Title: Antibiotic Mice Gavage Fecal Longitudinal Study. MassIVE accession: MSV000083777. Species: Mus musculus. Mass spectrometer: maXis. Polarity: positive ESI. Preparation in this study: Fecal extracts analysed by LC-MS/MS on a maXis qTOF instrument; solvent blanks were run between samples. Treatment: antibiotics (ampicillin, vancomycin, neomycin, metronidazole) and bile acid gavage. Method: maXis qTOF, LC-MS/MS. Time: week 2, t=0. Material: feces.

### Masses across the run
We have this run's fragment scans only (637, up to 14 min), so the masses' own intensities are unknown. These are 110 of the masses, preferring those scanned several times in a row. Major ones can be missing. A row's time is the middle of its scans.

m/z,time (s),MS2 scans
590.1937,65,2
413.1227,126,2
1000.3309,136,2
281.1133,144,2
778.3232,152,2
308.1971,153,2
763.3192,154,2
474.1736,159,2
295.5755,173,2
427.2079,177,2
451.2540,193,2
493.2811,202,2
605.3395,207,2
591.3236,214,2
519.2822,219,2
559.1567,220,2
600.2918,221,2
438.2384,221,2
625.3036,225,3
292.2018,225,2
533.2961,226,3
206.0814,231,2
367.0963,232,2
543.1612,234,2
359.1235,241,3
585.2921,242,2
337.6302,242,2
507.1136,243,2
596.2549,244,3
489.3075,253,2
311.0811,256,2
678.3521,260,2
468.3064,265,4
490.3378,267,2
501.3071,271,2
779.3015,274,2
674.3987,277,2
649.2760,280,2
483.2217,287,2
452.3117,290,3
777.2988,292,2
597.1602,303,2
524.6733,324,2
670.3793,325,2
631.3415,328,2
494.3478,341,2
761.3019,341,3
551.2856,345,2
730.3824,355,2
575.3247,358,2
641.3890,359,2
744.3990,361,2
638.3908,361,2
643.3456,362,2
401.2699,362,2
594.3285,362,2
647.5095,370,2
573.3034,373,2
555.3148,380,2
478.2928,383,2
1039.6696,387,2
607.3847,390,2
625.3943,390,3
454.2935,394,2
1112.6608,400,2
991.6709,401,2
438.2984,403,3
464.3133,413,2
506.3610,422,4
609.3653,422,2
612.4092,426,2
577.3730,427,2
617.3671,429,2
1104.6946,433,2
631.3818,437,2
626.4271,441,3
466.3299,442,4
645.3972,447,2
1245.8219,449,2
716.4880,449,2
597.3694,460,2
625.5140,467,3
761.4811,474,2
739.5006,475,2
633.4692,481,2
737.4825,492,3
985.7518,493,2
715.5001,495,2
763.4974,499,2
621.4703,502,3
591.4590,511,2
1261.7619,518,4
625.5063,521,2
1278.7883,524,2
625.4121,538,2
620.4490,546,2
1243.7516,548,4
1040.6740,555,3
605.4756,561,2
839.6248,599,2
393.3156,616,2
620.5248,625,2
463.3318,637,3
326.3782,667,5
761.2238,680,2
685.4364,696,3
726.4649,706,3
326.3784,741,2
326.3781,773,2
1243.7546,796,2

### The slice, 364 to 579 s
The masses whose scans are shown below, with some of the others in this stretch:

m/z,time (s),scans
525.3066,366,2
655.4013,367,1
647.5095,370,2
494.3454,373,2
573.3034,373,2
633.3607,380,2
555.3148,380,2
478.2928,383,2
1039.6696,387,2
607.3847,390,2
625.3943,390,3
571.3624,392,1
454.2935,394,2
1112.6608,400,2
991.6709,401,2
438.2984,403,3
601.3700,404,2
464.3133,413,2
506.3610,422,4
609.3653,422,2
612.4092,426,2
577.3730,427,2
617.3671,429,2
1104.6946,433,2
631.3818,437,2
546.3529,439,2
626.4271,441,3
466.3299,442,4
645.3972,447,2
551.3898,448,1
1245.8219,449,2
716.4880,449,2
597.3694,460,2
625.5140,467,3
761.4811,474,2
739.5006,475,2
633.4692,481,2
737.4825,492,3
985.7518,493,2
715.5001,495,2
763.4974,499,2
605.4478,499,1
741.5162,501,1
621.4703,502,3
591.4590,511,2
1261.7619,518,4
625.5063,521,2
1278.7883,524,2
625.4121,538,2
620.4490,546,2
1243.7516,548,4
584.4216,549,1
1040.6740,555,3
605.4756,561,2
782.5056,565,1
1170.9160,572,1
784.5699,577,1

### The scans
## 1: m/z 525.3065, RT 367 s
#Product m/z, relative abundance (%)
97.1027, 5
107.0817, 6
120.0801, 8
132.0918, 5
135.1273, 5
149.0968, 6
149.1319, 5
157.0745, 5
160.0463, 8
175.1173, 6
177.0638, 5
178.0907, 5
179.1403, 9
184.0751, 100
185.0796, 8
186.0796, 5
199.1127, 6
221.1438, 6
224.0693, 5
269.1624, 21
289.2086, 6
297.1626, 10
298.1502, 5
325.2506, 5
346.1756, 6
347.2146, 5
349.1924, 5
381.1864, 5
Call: Fragments with one fitting formula: 149.0968 C10H13O+, 120.0801 C8H10N+. No formula scored well. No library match.

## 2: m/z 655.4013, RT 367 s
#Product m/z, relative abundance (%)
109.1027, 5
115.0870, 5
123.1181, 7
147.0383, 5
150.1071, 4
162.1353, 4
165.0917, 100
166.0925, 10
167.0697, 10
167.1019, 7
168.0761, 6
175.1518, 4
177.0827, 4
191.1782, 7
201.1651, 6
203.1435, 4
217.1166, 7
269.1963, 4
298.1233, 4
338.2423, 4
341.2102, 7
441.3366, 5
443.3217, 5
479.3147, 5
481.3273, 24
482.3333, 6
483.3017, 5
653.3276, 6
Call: Ion formula probably C35H59O11+. A better scan would help confirm this. Estimated probability 0.76.
Annotated peaks: 165.0917 C10H13O2+; 167.0697 C9H11O3+; 201.1651 C15H21+; 203.1435 C14H19O+; 341.2102 C22H29O3+; 441.3366 C29H45O3+

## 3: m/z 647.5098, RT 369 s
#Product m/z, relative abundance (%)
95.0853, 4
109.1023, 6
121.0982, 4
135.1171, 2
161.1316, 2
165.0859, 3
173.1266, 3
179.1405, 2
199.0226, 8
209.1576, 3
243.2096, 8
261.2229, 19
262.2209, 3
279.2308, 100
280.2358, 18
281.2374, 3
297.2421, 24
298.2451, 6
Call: Ion formula probably C36H71O9+. Estimated probability 0.57.
Annotated peaks: 95.0853 C7H11+; 109.1023 C8H13+; 243.2096 C18H27+; 261.2229 C18H29O+; 279.2308 C18H31O2+; 297.2421 C18H33O3+

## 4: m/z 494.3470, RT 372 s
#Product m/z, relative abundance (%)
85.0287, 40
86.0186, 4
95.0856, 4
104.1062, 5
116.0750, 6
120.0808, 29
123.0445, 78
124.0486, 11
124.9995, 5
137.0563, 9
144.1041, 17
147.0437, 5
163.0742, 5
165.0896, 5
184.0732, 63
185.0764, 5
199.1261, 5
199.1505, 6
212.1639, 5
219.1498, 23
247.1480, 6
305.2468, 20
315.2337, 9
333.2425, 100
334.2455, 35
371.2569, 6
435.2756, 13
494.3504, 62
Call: Losses from the precursor: C3H9N to 435.2756. Fragments with one fitting formula: 123.0445 C7H7O2+, 120.0808 C8H10N+, 85.0287 C4H5O2+. No formula scored well. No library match.

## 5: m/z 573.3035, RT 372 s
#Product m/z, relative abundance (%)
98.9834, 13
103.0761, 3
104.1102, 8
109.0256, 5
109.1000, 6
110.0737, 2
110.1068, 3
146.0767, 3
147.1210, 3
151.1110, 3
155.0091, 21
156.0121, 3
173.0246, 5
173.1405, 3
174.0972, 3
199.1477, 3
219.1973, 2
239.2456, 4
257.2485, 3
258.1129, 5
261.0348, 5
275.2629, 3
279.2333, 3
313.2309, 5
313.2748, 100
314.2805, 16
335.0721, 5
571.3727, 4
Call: Probably LPI 16:0, C25H49O12P, as [M+H]+. Estimated probability 0.84.
Annotated peaks: 98.9834 H4O4P+; 313.2748 C19H37O3+; 335.0721 C9H20O11P+

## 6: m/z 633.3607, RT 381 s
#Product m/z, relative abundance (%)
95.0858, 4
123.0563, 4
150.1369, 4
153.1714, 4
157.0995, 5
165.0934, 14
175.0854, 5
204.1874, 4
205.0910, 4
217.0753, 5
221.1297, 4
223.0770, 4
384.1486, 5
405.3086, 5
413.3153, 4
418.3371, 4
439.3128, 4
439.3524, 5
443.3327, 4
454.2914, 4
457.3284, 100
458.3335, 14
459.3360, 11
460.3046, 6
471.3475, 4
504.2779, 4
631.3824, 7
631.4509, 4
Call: Likely formula C33H54O10 ([M+Na]+, ion C33H54NaO10+). A better scan would help confirm this. Estimated probability 0.76.
Annotated peaks: 95.0858 C7H11+; 439.3524 C28H48NaO2+; 457.3284 C27H46NaO4+

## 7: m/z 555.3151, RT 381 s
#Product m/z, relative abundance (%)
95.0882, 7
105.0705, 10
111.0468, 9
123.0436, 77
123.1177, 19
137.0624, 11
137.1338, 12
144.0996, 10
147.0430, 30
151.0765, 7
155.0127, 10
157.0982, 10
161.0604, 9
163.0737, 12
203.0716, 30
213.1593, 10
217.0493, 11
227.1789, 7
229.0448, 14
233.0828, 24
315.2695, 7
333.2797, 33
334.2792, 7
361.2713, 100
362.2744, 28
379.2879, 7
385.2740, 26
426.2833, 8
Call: Ion formula probably C29H47O10+. A better scan would help confirm this.

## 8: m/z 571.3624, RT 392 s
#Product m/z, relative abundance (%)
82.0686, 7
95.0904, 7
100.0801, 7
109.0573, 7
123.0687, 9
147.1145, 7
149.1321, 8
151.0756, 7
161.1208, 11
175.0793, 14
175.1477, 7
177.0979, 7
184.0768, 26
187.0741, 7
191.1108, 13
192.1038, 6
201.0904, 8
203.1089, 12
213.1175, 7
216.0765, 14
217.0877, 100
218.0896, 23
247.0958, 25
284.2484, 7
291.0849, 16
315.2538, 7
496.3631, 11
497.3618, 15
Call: Losses from the precursor: C2H2O3 to 497.3618. Fragments with one fitting formula: 149.1321 C11H17+. No formula scored well. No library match.

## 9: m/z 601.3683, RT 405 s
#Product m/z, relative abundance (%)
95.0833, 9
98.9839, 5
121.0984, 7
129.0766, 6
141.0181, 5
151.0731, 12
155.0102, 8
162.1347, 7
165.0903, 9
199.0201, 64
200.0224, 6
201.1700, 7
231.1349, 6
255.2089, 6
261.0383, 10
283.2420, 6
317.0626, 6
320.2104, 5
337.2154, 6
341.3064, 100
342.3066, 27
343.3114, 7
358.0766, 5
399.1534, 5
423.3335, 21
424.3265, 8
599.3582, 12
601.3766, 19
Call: Ion formula probably C33H54NaO8+. A better scan would help confirm this. Estimated probability 0.74.
Annotated peaks: 141.0181 C6H5O4+; 151.0731 C7H12NaO2+; 165.0903 C10H13O2+; 231.1349 C13H20NaO2+; 283.2420 C21H31+; 317.0626 C14H14NaO7+; 337.2154 C21H30NaO2+; 341.3064 C21H41O3+; 423.3335 C22H47O7+; 601.3766 C33H54NaO8+ precursor

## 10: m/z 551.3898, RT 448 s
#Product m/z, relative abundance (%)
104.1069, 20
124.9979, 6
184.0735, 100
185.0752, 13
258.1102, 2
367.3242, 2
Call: [M+H]+ of LPC 20:1, C28H56NO7P. The selected precursor is its M+1 isotope peak. Estimated probability 0.93.

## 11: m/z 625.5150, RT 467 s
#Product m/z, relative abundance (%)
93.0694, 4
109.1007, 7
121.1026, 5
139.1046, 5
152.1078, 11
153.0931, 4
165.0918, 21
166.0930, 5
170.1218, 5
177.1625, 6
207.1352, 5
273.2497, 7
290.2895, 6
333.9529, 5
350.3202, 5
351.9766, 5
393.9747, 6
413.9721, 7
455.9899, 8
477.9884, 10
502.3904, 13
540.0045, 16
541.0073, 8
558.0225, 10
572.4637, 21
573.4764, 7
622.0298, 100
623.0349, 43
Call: Fragments with one fitting formula: 152.1078 C9H14NO+, 109.1007 C8H13+. No formula scored well. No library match.

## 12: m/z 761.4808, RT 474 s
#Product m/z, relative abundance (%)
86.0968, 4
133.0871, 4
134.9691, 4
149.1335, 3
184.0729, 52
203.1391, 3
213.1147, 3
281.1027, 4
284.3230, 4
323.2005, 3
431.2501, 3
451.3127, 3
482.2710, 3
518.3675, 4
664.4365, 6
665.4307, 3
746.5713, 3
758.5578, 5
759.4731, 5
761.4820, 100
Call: Fragments with one fitting formula: 149.1335 C11H17+, 133.0871 C6H13O3+, 86.0968 C5H12N+. No formula scored well. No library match.

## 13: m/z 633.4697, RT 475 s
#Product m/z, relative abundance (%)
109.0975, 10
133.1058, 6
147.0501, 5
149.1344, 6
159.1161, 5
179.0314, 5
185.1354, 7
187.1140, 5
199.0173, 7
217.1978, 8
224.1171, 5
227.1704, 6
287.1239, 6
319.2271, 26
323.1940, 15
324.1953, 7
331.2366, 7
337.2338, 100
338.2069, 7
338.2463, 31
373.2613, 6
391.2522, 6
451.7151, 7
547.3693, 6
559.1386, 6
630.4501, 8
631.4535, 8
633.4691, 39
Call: Ion formula probably C36H66NaO7+. A better scan would help confirm this. Estimated probability 0.74.
Annotated peaks: 159.1161 C12H15+; 179.0314 C7H8NaO4+; 319.2271 C20H31O3+; 337.2338 C18H34NaO4+; 338.2463 C20H34O4+•; 633.4691 C36H66NaO7+ precursor

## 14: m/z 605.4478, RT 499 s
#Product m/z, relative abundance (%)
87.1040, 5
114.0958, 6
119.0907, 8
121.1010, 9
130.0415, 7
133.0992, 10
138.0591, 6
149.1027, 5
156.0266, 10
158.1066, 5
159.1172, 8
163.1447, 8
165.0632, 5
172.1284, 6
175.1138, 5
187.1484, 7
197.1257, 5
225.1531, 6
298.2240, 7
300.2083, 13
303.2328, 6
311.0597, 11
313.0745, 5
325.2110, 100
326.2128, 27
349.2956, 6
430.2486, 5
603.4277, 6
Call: Fragments with one fitting formula: 159.1172 C12H15+, 121.1010 C9H13+. No formula scored well. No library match.

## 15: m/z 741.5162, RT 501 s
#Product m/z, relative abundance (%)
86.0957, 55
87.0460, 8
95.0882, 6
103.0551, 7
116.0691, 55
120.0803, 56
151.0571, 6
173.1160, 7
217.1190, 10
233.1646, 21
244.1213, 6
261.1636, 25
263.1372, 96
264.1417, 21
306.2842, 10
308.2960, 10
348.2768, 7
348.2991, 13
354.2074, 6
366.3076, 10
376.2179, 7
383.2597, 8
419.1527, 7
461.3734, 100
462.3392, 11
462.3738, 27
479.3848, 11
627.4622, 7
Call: Likely formula C42H68N4O7 ([M+H]+, ion C42H69N4O7+). Estimated probability 0.87.
Annotated peaks: 86.0957 C5H12N+; 103.0551 C8H7+; 120.0803 C8H10N+; 217.1190 C9H17N2O4+; 233.1646 C14H21N2O+; 261.1636 C20H21+; 308.2960 C20H38NO+; 354.2074 C22H28NO3+; 383.2597 C25H35O3+; 461.3734 C28H49N2O3+; 462.3392 C31H44NO2+; 479.3848 C28H51N2O4+

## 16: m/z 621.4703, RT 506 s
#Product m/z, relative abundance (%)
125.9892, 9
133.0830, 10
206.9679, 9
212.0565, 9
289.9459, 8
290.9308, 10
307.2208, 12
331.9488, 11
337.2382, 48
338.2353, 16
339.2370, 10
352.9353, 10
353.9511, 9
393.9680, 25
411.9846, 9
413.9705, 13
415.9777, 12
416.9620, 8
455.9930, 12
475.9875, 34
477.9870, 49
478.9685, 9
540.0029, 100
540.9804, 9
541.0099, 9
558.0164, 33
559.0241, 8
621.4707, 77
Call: Ion formula probably C35H66NaO7+. A better scan would help confirm this. Much of the strong signal is not assigned to this ion.

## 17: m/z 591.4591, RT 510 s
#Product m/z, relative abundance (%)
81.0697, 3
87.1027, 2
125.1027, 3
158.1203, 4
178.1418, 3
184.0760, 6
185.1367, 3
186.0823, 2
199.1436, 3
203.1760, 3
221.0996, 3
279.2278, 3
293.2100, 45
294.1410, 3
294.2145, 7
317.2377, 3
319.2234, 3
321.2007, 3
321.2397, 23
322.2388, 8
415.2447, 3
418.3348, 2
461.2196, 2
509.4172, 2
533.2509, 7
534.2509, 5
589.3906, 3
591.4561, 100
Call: Ion formula probably C34H64NaO6+. A better scan would help confirm this. Estimated probability 0.73.
Annotated peaks: 81.0697 C6H9+; 319.2234 C18H32NaO3+; 321.2397 C18H34NaO3+; 591.4561 C34H64NaO6+ precursor

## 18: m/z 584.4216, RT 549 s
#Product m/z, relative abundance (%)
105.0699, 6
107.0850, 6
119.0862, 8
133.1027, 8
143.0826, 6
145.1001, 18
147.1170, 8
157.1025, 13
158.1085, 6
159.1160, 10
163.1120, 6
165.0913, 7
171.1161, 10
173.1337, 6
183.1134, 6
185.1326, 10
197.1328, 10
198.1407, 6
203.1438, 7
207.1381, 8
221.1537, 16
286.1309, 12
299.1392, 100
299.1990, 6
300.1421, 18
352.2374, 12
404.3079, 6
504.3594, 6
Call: Fragments with one fitting formula: 173.1337 C13H17+, 147.1170 C11H15+, 119.0862 C9H11+, 107.0850 C8H11+, 105.0699 C8H9+. No formula scored well. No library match.

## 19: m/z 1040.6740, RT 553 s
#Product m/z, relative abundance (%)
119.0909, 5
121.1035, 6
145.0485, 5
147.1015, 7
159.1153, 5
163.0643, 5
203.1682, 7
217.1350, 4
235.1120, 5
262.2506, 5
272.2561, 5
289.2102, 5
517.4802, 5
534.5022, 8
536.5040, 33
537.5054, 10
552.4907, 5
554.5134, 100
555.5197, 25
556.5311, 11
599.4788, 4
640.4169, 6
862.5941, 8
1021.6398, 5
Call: Ion formula probably C52H98NO19+. Much of the strong signal is not assigned to this ion.

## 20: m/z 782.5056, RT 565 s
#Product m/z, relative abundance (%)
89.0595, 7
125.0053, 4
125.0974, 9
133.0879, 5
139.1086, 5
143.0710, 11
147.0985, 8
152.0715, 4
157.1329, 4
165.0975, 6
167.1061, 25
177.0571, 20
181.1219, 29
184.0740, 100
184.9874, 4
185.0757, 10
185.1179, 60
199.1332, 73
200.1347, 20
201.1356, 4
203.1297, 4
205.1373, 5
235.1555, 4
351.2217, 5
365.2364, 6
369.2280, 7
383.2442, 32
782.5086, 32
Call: Fragments with one fitting formula: 143.0710 C7H11O3+, 89.0595 C4H9O2+. No formula scored well. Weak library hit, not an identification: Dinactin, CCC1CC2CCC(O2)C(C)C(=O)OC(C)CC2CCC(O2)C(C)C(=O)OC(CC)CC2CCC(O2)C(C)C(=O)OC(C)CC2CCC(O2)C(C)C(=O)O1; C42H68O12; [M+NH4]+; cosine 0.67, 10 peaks.

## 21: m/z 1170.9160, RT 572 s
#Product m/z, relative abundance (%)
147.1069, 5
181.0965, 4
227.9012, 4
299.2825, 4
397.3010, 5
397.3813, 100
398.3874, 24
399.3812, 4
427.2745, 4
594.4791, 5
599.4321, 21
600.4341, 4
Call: Ion formula probably C70H124NO12+. This ion alone may not settle the call. Estimated probability 0.73.
Annotated peaks: 397.3813 C29H49+; 399.3812 C25H51O3+

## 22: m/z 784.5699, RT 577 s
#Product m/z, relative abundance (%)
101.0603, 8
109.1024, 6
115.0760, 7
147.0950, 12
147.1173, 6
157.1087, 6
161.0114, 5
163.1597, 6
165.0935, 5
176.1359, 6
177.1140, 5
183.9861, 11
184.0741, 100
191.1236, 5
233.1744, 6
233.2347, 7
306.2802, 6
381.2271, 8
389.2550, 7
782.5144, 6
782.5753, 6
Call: Fragments with one fitting formula: 147.1173 C11H15+, 115.0760 C6H11O2+, 101.0603 C5H9O2+. No formula scored well. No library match.

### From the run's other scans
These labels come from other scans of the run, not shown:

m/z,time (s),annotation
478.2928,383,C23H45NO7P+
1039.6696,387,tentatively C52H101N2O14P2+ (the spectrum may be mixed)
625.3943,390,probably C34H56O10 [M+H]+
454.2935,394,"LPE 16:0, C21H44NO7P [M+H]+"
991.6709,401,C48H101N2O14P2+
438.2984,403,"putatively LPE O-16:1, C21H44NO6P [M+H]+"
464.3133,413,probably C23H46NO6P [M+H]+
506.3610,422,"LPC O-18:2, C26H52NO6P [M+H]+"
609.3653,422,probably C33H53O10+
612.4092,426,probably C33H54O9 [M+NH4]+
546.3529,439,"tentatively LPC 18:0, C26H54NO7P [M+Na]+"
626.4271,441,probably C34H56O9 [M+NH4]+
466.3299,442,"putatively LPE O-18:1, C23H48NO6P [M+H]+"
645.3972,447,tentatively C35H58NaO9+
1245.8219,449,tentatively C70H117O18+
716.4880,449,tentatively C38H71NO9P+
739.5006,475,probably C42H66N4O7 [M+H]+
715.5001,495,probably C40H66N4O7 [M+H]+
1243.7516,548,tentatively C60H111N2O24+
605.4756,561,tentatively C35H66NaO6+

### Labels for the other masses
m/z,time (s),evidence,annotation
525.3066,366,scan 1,unknown
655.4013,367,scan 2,tentatively C35H59O11+
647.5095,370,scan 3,tentatively C36H71O9+
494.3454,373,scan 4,unknown
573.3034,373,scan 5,"likely LPI 16:0, C25H49O12P [M+H]+"
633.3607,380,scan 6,probably C33H54O10 [M+Na]+
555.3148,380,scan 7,tentatively C29H47O10+
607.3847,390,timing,probably [M+H-H2O]+ of the molecule that gives 625.3943 (C34H56O10)
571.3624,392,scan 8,unknown
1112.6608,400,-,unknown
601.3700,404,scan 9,tentatively C33H54NaO8+
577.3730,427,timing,probably [M+H-H2O]+ of the molecule that gives 612.4092 (C33H54O9)
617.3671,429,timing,probably [M+Na]+ of the molecule that gives 612.4092 (C33H54O9)
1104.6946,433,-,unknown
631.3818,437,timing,probably [M+Na]+ of the molecule that gives 626.4271 (C34H56O9)
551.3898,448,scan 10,perhaps an isotope peak of C28H57NO7P+
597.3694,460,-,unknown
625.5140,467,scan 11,unknown
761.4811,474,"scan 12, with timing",probably [M+Na]+ of the molecule that gives 739.5006 (C42H66N4O7)
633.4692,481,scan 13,tentatively C36H66NaO7+
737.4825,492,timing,probably [M+Na]+ of the molecule that gives 715.5001 (C40H66N4O7)
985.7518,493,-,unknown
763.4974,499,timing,probably [M+Na]+ of the molecule that gives 741.5162 (C42H68N4O7)
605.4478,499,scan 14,unknown
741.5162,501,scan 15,probably C42H68N4O7 [M+H]+
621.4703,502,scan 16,tentatively C35H66NaO7+ (the spectrum may be mixed)
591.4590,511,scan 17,tentatively C34H64NaO6+
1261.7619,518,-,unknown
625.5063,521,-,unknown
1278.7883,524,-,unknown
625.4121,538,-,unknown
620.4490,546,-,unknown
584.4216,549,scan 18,unknown
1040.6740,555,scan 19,tentatively C52H98NO19+ (the spectrum may be mixed)
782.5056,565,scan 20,unknown
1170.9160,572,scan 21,tentatively C70H124NO12+
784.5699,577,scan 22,unknown

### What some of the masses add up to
- At 390 s, 2 masses probably come from one molecule, C34H56O10: 625.3943 [M+H]+ and 607.3847 [M+H-H2O]+.
- At 426 s, 3 masses probably come from one molecule, C33H54O9: 612.4092 [M+NH4]+, 617.3671 [M+Na]+ and 577.3730 [M+H-H2O]+.
- At 441 s, 2 masses probably come from one molecule, C34H56O9: 626.4271 [M+NH4]+ and 631.3818 [M+Na]+.
- At 475 s, 2 masses probably come from one molecule, C42H66N4O7: 739.5006 [M+H]+ and 761.4811 [M+Na]+.
- At 495 s, 2 masses probably come from one molecule, C40H66N4O7: 715.5001 [M+H]+ and 737.4825 [M+Na]+.
- At 501 s, 2 masses probably come from one molecule, C42H68N4O7: 741.5162 [M+H]+ and 763.4974 [M+Na]+.